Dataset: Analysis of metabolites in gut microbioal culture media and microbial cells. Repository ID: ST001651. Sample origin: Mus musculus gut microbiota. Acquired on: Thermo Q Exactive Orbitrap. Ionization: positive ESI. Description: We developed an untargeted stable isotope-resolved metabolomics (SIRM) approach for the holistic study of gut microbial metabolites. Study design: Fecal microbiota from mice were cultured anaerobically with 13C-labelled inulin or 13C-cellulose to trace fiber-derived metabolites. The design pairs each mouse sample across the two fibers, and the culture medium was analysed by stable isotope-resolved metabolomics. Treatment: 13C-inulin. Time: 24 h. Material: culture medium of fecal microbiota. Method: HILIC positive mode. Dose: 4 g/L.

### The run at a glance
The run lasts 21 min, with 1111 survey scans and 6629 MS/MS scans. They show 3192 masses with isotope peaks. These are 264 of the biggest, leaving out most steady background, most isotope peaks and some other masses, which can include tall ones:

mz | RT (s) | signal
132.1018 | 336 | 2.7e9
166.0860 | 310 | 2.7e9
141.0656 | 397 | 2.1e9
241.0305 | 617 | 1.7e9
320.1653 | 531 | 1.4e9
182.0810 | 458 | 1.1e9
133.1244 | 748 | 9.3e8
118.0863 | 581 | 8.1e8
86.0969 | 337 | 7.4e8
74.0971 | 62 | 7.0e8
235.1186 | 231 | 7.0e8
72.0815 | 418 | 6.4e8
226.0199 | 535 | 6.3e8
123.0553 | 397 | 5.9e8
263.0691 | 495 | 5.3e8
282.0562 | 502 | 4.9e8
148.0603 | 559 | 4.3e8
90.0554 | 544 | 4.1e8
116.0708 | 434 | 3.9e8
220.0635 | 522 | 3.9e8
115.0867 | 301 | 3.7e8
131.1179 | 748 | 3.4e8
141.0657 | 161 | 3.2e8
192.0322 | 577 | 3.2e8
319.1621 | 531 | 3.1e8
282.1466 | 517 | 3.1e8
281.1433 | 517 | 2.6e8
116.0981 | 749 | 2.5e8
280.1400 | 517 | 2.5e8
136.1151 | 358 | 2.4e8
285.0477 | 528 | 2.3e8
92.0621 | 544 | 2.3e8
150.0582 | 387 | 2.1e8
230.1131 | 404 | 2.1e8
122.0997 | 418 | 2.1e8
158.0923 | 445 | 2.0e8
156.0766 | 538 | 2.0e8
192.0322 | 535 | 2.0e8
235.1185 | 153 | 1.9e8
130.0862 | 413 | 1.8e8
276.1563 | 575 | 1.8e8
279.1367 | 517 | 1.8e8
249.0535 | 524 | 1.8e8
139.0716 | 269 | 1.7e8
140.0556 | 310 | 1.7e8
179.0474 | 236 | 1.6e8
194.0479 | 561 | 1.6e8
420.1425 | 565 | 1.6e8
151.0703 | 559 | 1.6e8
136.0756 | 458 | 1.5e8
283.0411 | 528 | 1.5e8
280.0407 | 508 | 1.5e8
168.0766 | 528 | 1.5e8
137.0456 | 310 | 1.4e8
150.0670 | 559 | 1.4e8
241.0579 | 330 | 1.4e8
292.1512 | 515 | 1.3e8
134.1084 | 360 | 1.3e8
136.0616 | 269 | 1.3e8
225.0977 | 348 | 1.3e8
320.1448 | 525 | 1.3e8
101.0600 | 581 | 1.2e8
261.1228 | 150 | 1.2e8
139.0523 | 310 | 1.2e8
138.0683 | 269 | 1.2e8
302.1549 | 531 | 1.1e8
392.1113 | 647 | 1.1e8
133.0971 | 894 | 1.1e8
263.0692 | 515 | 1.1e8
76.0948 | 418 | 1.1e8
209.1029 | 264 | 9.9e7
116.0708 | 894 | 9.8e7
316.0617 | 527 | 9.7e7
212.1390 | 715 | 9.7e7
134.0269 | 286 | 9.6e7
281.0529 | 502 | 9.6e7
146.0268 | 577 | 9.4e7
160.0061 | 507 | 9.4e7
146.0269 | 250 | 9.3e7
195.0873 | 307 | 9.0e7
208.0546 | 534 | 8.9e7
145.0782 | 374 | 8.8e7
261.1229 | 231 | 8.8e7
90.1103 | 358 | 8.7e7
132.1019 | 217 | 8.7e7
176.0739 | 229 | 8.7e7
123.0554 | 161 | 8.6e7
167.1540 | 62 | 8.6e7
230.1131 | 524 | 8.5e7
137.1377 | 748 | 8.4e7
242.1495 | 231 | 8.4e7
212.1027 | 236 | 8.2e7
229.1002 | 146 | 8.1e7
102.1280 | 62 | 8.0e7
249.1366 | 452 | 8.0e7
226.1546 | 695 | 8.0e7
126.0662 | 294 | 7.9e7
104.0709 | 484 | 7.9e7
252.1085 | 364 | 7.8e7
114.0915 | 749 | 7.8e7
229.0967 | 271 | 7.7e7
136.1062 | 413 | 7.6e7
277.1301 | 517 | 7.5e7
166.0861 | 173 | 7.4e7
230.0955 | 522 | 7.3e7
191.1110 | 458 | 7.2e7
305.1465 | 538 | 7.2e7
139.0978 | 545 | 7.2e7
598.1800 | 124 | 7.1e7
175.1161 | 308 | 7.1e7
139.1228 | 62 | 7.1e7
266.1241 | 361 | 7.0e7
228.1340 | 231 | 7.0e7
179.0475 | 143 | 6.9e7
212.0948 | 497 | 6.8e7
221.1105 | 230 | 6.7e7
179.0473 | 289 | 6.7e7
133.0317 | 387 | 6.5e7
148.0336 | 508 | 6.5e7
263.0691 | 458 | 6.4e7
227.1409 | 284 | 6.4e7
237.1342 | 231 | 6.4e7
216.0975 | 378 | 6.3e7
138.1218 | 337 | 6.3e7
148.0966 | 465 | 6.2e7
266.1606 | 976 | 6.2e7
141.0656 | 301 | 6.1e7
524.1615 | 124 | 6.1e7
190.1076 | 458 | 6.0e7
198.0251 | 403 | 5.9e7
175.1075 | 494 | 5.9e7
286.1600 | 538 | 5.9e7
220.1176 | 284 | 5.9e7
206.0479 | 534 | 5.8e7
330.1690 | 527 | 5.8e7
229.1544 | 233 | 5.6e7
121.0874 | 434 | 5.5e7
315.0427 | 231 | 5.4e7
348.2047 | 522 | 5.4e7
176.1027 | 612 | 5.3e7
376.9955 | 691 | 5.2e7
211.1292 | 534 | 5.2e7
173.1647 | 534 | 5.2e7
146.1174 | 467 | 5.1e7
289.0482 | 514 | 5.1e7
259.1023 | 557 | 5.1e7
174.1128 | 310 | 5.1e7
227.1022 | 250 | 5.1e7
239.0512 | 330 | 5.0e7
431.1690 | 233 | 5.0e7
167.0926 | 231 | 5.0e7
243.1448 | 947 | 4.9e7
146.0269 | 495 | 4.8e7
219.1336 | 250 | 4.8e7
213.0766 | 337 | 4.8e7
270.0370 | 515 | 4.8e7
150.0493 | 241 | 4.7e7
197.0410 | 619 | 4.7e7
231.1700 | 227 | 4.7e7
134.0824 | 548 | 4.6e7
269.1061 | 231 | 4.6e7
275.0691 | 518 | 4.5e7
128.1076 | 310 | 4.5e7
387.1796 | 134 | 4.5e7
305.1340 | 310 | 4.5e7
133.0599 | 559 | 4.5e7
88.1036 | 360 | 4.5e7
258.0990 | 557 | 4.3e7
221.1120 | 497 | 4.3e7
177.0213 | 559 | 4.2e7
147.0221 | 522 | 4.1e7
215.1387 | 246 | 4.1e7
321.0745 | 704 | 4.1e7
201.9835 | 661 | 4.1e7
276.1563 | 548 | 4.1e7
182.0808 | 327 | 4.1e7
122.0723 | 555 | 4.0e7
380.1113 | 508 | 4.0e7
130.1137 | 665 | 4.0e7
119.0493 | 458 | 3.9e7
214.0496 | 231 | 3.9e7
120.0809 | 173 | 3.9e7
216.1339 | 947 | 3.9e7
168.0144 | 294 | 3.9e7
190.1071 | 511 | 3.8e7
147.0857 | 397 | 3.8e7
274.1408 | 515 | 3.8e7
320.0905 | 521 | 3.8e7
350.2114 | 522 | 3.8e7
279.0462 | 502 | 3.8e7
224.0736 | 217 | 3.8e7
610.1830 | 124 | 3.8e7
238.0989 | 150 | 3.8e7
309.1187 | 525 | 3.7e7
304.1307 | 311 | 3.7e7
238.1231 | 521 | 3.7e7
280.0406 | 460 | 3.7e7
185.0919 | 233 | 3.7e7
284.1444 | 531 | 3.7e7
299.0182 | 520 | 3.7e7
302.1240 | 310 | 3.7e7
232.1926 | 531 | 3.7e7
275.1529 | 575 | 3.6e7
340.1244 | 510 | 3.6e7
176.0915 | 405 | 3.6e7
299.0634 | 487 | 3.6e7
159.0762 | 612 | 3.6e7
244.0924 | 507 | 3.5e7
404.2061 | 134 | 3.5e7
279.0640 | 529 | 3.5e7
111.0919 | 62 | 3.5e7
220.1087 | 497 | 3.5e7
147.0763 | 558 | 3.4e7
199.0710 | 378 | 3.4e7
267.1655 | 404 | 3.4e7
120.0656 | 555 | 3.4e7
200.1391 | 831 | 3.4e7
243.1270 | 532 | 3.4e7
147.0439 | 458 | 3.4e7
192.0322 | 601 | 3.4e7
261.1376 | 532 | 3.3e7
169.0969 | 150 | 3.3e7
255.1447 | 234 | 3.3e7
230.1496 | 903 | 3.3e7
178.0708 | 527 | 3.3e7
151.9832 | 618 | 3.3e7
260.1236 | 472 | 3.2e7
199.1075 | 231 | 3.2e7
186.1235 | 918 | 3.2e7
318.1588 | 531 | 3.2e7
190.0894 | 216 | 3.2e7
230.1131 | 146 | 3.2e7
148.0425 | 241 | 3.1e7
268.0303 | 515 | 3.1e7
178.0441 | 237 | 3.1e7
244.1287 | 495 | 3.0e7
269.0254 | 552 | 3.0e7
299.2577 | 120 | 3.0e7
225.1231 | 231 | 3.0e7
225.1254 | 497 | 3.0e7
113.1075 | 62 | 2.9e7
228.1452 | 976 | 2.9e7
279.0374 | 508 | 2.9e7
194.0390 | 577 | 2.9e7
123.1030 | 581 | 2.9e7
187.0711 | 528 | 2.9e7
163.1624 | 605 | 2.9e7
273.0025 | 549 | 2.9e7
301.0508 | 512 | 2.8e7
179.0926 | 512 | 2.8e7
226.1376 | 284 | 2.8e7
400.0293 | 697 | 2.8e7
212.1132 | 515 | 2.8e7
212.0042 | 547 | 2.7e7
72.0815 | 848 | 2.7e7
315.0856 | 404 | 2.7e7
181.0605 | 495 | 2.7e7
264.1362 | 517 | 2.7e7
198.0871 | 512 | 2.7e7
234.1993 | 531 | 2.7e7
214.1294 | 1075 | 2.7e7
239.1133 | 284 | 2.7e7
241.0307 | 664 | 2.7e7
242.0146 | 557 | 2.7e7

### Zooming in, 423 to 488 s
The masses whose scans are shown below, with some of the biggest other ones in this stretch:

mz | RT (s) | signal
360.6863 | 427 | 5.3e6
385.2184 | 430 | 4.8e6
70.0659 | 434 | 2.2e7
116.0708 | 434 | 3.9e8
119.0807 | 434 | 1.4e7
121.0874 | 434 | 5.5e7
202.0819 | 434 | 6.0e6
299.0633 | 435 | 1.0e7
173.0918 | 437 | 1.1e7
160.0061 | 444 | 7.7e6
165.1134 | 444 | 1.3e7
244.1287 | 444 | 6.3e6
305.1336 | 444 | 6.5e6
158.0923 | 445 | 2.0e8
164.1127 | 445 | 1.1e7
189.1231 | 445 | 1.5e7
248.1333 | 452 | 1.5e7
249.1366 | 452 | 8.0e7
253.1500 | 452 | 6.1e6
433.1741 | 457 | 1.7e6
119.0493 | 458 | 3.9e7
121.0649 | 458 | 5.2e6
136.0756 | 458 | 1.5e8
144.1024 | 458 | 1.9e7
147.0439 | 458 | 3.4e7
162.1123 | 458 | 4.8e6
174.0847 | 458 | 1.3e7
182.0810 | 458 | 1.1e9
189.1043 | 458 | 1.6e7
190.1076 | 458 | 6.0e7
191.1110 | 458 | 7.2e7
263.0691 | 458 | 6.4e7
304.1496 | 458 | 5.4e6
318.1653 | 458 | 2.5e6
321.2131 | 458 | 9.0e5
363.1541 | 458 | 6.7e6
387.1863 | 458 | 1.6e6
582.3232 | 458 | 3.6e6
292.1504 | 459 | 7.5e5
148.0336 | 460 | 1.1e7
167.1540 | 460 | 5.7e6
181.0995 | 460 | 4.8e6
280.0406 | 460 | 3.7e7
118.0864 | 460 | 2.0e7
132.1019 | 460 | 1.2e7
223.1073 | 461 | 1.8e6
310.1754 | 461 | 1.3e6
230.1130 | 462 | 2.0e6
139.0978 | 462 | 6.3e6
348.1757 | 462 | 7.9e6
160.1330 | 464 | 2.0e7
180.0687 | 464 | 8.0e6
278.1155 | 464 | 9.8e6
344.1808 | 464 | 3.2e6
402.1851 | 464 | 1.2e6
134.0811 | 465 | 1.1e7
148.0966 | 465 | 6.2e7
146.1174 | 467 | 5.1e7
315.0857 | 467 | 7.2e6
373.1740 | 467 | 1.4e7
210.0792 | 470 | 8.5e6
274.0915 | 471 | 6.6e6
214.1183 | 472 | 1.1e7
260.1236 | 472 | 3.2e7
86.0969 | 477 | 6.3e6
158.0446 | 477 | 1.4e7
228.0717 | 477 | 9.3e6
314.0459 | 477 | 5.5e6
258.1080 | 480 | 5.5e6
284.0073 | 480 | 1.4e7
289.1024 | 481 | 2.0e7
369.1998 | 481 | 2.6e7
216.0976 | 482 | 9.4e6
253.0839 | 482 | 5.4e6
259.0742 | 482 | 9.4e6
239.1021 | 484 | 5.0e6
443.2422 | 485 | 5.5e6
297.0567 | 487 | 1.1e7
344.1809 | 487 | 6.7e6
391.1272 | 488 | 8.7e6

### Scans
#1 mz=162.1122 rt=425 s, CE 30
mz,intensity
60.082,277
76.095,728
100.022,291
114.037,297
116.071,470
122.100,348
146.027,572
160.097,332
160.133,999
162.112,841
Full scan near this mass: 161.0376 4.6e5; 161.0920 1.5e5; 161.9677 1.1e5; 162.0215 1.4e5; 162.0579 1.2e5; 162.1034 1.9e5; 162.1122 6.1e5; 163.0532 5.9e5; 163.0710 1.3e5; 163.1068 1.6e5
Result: Neutral losses: C2H6O to 116.071. Small ions: 160.097 C7H14NO3+, 116.071 C5H10NO2+.

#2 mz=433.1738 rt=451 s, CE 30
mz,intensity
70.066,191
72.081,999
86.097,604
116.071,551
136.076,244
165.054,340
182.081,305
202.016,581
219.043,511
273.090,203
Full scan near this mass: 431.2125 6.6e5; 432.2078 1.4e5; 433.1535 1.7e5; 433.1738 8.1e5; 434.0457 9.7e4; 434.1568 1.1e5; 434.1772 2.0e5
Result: Small ions: 136.076 C8H10NO+, 116.071 C5H10NO2+, 86.097 C5H12N+, 72.081 C4H10N+, 70.066 C4H8N+.

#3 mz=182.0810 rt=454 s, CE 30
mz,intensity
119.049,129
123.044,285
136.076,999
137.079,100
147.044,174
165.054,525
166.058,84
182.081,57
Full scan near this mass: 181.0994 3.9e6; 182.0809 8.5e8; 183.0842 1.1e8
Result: Level 2: Tyrosine | C9H11NO3 | [M+H]+ | NC(Cc1ccc(O)cc1)C(=O)O Isomers are not excluded.

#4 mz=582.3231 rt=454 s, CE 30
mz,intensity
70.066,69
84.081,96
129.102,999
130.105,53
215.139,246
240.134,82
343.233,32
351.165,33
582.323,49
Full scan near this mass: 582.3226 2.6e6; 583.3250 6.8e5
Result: Peaks explained: 215.139 C10H19N2O3+, 129.102 C6H13N2O+. Ion C26H44N7O8+, likely [M+H]+ of C26H43N7O8; structure open. Estimated probability 0.93.
Structure candidates for C26H43N7O8 [M+H]+, most likely first:
  CC(C)C(NC(=O)C1CCCN1C(=O)C(CCCCN)NC(=O)C(CCC(N)=O)NC(=O)C1CCC(=O)N1)C(=O)O (in silico): 0.21
  none of these: 0.79

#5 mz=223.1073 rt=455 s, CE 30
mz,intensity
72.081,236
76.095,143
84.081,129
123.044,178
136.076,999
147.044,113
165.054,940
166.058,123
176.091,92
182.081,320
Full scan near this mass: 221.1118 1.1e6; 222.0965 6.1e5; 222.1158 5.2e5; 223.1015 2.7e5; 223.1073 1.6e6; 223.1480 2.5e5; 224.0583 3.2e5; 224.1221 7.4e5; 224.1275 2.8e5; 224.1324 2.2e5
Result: The ion is C11H15N2O3+. Estimated probability 1.00.

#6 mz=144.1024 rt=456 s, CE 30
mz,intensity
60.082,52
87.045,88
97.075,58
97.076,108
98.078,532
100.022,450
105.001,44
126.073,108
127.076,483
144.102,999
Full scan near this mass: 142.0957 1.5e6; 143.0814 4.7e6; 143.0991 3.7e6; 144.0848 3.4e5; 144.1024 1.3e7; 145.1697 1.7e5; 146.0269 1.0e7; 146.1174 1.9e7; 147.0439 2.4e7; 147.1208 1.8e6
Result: Neutral losses: NH3 to 127.076. Tentative composition C7H14NO2+. Possibly formed in the source.

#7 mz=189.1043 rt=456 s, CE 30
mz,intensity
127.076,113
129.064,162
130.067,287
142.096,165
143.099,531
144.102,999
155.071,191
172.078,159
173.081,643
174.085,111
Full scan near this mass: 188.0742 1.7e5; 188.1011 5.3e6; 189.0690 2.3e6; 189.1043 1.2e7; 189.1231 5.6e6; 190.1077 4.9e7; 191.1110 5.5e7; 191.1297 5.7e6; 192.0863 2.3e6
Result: Neutral losses: NH3 to 172.078, CH2O2 to 143.099.

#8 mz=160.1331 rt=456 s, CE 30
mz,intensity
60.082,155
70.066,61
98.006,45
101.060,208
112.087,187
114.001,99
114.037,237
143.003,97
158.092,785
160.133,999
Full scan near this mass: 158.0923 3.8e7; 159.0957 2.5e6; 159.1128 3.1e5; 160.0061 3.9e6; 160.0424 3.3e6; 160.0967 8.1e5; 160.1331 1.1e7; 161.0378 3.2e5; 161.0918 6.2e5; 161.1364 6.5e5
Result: Neutral losses: C3H9N to 101.060. The ion is C8H18NO2+.

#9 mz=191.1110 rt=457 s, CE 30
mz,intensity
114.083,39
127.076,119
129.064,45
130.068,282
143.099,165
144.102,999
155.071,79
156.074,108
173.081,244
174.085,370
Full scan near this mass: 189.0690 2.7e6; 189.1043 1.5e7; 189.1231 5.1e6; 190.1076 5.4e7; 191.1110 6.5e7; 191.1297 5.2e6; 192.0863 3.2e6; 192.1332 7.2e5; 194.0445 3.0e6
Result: Neutral losses: NH3 to 174.085, H2O + NH3 to 156.074. Tentative composition C8H16NO4+. The selected precursor is its M+1 isotope peak. Estimated probability 0.70.

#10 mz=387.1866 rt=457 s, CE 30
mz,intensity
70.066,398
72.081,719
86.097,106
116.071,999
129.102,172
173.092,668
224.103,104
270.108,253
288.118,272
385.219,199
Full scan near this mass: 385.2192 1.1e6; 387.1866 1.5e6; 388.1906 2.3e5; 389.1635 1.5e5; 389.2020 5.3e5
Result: Ion C16H27N4O7+, likely [M+H]+ of C16H26N4O7; structure open. Estimated probability 0.97.
Structure candidates for C16H26N4O7 [M+H]+, most likely first:
  CC(C)C(N)C(=O)NC(CC(=O)O)C(=O)NCC(=O)N1CCCC1C(=O)O (in silico): 0.12
  none of these: 0.88

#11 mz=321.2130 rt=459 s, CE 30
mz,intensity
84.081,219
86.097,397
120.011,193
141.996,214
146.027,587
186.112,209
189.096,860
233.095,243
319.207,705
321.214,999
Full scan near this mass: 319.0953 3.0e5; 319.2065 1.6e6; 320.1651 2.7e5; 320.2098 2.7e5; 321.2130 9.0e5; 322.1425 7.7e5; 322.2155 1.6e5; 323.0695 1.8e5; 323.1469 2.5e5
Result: Tentative composition C13H29N4O5+. This ion alone may not settle the call.

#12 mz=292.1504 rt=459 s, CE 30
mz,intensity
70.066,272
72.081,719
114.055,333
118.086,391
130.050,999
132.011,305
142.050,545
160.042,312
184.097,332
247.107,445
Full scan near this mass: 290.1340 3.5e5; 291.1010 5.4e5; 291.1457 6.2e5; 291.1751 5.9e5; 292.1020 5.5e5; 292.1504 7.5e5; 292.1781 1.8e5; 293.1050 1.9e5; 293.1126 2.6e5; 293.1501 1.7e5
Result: Small ions: 142.050 C6H8NO3+, 130.050 C5H8NO3+, 118.086 C5H12NO2+, 114.055 C5H8NO2+, 72.081 C4H10N+.

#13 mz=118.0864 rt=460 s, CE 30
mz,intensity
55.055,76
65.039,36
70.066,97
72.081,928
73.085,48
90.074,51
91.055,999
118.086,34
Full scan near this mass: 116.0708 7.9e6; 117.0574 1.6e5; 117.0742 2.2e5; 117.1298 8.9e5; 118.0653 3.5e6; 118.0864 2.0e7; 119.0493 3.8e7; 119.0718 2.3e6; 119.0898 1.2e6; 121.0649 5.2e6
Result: Neutral losses: CH2O2 to 72.081. The ion is C5H12NO2+.

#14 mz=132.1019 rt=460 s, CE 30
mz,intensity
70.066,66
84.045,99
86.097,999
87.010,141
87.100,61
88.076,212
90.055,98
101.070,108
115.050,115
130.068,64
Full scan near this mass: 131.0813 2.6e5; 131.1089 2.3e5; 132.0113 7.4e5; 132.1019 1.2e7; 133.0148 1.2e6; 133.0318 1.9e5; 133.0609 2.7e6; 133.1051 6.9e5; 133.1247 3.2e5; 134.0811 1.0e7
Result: Neutral losses: CH2O2 to 86.097. Fragment formulas: 88.076 C4H10NO+, 86.097 C5H12N+. Ion C6H14NO2+, likely [M+H]+ of C6H13NO2; structure open. Estimated probability 0.76.
Structure candidates for C6H13NO2 [M+H]+, most likely first:
  Isoleucine, CCC(C)C(N)C(=O)O: 0.07
  Leucine, CC(C)CC(N)C(=O)O: 0.04
  none of these: 0.89

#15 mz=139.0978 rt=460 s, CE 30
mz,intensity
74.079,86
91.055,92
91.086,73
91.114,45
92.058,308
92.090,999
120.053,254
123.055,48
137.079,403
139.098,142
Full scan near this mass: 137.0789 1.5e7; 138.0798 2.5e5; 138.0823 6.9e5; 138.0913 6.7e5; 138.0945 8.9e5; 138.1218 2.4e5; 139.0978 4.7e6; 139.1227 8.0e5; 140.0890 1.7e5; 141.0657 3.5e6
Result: Unknown.

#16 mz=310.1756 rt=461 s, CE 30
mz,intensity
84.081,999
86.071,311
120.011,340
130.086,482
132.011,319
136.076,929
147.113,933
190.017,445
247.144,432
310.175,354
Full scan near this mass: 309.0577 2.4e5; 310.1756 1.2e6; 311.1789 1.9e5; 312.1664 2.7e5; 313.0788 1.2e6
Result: Ion C15H24N3O4+, likely [M+H]+ of C15H23N3O4; structure open. Estimated probability 0.96.
Structure candidates for C15H23N3O4 [M+H]+, most likely first:
  tyrosyllysine, NCCCCC(NC(=O)C(N)Cc1ccc(O)cc1)C(=O)O: 0.08
  NC(CCCCNC(=O)C(N)Cc1ccc(O)cc1)C(=O)O (in silico): 0.05
  none of these: 0.87

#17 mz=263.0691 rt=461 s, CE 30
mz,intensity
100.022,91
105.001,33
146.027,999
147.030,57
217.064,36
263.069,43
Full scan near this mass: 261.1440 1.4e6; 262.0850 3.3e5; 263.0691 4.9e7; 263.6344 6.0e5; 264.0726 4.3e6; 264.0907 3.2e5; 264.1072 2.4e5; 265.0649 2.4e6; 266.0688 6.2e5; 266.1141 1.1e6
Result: Assigned product ions: 146.027 C5H8NO2S+, 100.022 C4H6NS+. Ion C9H15N2O5S+, likely [M+H]+ of C9H14N2O5S; structure open. Estimated probability 0.99.
Structure candidates for C9H14N2O5S [M+H]+, most likely first:
  CC(NC(=O)C1(C)NC(C(=O)O)CS1)C(=O)O (in silico): 0.19
  none of these: 0.81

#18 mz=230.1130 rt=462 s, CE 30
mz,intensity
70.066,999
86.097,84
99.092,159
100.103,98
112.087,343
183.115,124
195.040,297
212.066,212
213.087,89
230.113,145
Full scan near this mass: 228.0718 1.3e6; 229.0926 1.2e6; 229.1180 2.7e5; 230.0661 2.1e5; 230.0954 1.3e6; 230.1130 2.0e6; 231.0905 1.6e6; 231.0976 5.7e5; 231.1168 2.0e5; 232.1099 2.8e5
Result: Fragment formulas: 112.087 C5H10N3+, 99.092 C5H11N2+, 70.066 C4H8N+. Ion C9H16N3O4+, likely [M+H]+ of C9H15N3O4; structure open. Estimated probability 0.98.
Structure candidates for C9H15N3O4 [M+H]+, most likely first:
  prolylasparagine, NC(=O)CC(NC(=O)C1CCCN1)C(=O)O: 0.10
  none of these: 0.90

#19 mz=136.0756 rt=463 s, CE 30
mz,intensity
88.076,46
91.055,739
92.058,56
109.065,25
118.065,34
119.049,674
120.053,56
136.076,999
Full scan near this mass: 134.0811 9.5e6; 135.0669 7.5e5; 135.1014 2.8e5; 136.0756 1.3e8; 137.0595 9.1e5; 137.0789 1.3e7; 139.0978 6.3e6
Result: Elutes with scan 3, whose fragments include this mass, so it may be a piece broken off in the ion source. Without that clue: The ion is C8H10NO+. Possibly formed in the source. Estimated probability 1.00.

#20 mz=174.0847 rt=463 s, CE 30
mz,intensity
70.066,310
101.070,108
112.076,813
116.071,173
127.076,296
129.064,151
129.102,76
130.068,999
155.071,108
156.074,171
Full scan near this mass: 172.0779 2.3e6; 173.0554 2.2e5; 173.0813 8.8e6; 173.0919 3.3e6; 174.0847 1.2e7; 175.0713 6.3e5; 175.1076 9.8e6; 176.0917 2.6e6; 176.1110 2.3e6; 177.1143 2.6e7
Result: Neutral losses: H2O to 156.074, CH3NO to 129.064.

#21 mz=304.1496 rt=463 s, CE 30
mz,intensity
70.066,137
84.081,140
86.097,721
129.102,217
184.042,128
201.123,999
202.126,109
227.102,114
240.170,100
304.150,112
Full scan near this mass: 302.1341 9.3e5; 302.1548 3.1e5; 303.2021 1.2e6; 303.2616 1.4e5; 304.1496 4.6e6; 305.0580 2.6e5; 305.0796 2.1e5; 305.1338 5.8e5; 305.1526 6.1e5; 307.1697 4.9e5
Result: Ion C12H22N3O6+, likely [M+H]+ of C12H21N3O6; structure open. Estimated probability 0.98.

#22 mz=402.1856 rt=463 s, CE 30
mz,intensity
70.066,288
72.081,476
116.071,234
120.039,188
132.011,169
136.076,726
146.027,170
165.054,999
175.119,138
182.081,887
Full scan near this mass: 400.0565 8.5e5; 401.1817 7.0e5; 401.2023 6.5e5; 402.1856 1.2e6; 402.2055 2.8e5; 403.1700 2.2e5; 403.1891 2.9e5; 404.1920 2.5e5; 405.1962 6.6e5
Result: Small ions: 136.076 C8H10NO+, 116.071 C5H10NO2+, 72.081 C4H10N+, 70.066 C4H8N+.

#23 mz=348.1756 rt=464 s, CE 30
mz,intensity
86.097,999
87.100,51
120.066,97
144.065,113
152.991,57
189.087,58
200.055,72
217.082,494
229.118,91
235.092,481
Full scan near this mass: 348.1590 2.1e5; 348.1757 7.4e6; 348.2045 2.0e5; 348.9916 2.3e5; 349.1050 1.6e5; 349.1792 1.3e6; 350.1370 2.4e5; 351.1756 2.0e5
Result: Assigned product ions: 235.092 C8H15N2O6+, 217.082 C8H13N2O5+, 144.065 C6H10NO3+, 86.097 C5H12N+. Ion C14H26N3O7+, likely [M+H]+ of C14H25N3O7; structure open. Estimated probability 0.99. Class: Carboxylic acids and derivatives.

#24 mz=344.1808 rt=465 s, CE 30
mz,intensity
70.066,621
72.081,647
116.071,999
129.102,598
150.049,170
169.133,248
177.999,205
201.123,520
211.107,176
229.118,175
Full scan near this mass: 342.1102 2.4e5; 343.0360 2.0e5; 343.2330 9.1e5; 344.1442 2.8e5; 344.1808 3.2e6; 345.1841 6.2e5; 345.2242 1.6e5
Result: Fragment formulas: 116.071 C5H10NO2+, 72.081 C4H10N+, 70.066 C4H8N+. [M+H]+ of C15H25N3O6; a weak lead is Glu-Val-Pro, CC(C)C(NC(=O)C(N)CCC(=O)O)C(=O)N1CCCC1C(=O)O or something close to it. Estimated probability 0.51.
Structure candidates for C15H25N3O6 [M+H]+, most likely first:
  Glu-Val-Pro, CC(C)C(NC(=O)C(N)CCC(=O)O)C(=O)N1CCCC1C(=O)O: 0.24
  none of these: 0.76

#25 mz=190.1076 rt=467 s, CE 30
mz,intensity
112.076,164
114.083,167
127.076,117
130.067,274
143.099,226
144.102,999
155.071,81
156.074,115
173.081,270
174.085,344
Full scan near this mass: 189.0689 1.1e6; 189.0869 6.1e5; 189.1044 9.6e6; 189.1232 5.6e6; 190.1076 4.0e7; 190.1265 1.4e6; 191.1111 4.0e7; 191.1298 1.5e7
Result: Neutral losses: NH3 to 173.081, CH2O2 to 144.102. Small ions: 173.081 C8H13O4+, 144.102 C7H14NO2+, 127.076 C7H11O2+, 112.076 C6H10NO+.

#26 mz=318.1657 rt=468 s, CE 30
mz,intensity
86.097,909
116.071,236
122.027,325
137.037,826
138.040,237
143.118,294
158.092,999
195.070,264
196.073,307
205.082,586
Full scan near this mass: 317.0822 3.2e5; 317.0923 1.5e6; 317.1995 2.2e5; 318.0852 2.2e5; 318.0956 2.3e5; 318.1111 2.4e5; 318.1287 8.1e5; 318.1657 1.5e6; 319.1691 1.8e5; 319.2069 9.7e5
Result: Peaks explained: 205.082 C7H13N2O5+, 158.092 C6H12N3O2+, 86.097 C5H12N+. Ion C13H24N3O6+, likely [M+H]+ of C13H23N3O6; structure open. Estimated probability 0.95.

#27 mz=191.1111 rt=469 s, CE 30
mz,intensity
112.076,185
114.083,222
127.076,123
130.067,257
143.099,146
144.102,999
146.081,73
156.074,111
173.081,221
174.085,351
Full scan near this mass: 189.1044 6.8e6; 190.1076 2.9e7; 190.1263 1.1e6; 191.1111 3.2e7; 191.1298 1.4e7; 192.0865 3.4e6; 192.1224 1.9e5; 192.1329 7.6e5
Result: Neutral losses: NH3 to 174.085, H2O + NH3 to 156.074. Tentative composition C8H16NO4+. The selected precursor is its M+1 isotope peak. Estimated probability 0.69.

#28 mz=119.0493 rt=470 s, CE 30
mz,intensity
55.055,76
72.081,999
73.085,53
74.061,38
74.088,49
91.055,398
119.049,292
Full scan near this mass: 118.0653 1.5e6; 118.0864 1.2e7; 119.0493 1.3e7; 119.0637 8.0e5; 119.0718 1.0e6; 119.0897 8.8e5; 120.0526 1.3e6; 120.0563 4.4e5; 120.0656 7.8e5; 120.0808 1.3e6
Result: This mass peaks at the same time as that of scan 3, which has this ion among its fragments, so it may be a piece formed before the scan. From this scan alone: Neutral losses: CO to 91.055. Tentative composition C8H7O+. Much of the strong signal is not assigned to this ion.

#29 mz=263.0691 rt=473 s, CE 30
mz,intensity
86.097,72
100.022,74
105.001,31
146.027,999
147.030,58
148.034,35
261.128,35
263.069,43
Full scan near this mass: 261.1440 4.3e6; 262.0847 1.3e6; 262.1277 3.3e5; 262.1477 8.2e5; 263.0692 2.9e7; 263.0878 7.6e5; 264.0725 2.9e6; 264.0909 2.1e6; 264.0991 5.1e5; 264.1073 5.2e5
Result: Fragment formulas: 146.027 C5H8NO2S+, 100.022 C4H6NS+. Ion C9H15N2O5S+, likely [M+H]+ of C9H14N2O5S; structure open. Estimated probability 0.99.
Structure candidates for C9H14N2O5S [M+H]+, most likely first:
  CC(NC(=O)C1(C)NC(C(=O)O)CS1)C(=O)O (in silico): 0.19
  none of these: 0.81

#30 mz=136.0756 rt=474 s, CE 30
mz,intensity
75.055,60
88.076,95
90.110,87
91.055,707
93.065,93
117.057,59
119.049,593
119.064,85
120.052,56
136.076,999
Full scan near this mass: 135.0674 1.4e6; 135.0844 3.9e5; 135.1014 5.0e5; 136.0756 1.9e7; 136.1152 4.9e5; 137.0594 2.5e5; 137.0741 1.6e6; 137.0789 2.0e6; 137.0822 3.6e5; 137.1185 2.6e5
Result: This mass peaks at the same time as that of scan 3, which has this ion among its fragments, so it may be a piece formed before the scan. Going by this scan only: The ion is C8H10NO+. Possibly formed in the source. Estimated probability 0.99.

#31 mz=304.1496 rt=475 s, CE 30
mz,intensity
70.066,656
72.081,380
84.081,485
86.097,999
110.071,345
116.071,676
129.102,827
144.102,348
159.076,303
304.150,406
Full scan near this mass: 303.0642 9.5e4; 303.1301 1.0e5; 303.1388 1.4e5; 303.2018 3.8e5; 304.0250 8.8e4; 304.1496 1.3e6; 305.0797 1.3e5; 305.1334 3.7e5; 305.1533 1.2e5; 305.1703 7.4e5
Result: Ion C12H22N3O6+, likely [M+H]+ of C12H21N3O6; structure open. This scan alone may not settle the call. Estimated probability 0.91.

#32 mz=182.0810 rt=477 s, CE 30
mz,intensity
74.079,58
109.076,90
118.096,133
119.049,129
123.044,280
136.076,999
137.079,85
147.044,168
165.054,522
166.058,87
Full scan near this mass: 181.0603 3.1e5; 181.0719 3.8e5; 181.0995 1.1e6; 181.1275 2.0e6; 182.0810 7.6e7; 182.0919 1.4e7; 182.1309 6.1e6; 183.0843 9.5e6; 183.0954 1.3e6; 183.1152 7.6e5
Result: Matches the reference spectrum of Tyrosine. Formula C9H11NO3, ion [M+H]+, structure NC(Cc1ccc(O)cc1)C(=O)O.

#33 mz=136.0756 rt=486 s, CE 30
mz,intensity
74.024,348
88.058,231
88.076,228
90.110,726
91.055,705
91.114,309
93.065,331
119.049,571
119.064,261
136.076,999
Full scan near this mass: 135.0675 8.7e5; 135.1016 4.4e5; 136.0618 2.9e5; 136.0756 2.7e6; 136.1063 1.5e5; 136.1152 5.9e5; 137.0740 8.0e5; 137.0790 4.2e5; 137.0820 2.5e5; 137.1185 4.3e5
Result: This mass peaks at the same time as that of scan 3, which has this ion among its fragments, so it may be a piece formed before the scan. Going by this scan only: Neutral losses: NH3 to 119.049, CH3NO to 91.055. Fragments: 119.049 C8H7O+, 91.055 C7H7+. Tentative composition C8H10NO+.

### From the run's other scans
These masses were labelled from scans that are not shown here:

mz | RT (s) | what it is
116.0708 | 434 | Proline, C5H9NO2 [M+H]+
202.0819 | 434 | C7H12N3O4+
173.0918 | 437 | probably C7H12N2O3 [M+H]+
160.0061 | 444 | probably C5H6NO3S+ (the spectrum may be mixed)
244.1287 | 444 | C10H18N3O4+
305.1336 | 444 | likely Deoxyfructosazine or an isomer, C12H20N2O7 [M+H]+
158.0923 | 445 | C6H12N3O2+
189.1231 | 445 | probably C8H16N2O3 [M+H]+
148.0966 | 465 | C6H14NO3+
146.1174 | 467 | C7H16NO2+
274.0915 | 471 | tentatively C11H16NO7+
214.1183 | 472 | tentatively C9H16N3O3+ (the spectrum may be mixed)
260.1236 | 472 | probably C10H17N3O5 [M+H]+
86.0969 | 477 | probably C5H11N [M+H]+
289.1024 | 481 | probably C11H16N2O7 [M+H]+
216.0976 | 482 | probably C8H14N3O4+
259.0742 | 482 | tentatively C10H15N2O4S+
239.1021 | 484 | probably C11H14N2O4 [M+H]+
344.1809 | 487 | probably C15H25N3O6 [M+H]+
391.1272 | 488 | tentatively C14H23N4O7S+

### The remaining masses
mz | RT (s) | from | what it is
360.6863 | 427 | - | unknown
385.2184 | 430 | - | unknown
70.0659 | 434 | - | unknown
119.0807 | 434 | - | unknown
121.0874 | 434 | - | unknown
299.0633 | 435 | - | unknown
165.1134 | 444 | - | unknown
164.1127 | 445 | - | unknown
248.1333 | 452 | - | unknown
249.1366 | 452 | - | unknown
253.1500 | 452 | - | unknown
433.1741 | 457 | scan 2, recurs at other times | unknown (perhaps background, or a peak's tail)
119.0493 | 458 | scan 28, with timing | C8H7O+, probably an in-source fragment of the molecule that gives 182.0810 (putatively Tyrosine)
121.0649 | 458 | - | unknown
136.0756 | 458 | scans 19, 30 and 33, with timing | C8H10NO+, probably an in-source fragment of the molecule that gives 182.0810 (putatively Tyrosine)
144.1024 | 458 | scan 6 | tentatively C7H14NO2+
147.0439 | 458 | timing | probably an in-source fragment of the molecule that gives 182.0810 (putatively Tyrosine)
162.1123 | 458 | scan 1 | unknown
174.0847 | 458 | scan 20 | unknown
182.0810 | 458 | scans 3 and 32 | putatively Tyrosine, C9H11NO3 [M+H]+
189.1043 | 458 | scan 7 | unknown
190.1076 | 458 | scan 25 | unknown
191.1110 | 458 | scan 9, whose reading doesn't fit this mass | unknown
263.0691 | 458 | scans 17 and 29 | probably C9H14N2O5S [M+H]+
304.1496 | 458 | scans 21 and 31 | probably C12H21N3O6 [M+H]+
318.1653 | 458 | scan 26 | probably C13H23N3O6 [M+H]+
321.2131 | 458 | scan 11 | tentatively C13H29N4O5+
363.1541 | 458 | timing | probably [2M+H]+ of the molecule that gives 182.0810 (putatively Tyrosine)
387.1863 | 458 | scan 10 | probably C16H26N4O7 [M+H]+
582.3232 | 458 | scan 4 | probably C26H43N7O8 [M+H]+
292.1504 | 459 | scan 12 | unknown
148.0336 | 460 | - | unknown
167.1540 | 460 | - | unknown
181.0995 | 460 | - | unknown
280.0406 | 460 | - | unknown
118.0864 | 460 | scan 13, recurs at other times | probably C5H12NO2+ (perhaps background, or a peak's tail)
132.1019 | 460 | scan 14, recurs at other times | probably C6H13NO2 [M+H]+ (perhaps background, or a peak's tail)
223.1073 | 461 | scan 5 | C11H15N2O3+
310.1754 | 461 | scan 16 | probably C15H23N3O4 [M+H]+
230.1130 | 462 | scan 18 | probably C9H15N3O4 [M+H]+
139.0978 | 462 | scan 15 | unknown
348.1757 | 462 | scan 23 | probably C14H25N3O7 [M+H]+
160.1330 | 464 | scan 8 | probably C8H18NO2+
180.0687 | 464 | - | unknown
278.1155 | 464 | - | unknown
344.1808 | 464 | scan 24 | tentatively Glu-Val-Pro or an isomer, C15H25N3O6 [M+H]+
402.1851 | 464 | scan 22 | unknown
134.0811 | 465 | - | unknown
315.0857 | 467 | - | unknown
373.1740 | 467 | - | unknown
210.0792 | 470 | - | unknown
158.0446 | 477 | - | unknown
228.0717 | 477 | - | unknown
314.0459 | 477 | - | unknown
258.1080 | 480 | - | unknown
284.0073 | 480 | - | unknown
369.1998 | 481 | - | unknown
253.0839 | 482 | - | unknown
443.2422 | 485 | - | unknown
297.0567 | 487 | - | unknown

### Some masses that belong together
- At 458 s, 5 masses probably come from one molecule, putatively Tyrosine (C9H11NO3): 182.0810 [M+H]+, 363.1541 [2M+H]+, 119.0493 fragment, 136.0756 fragment and 147.0439 fragment.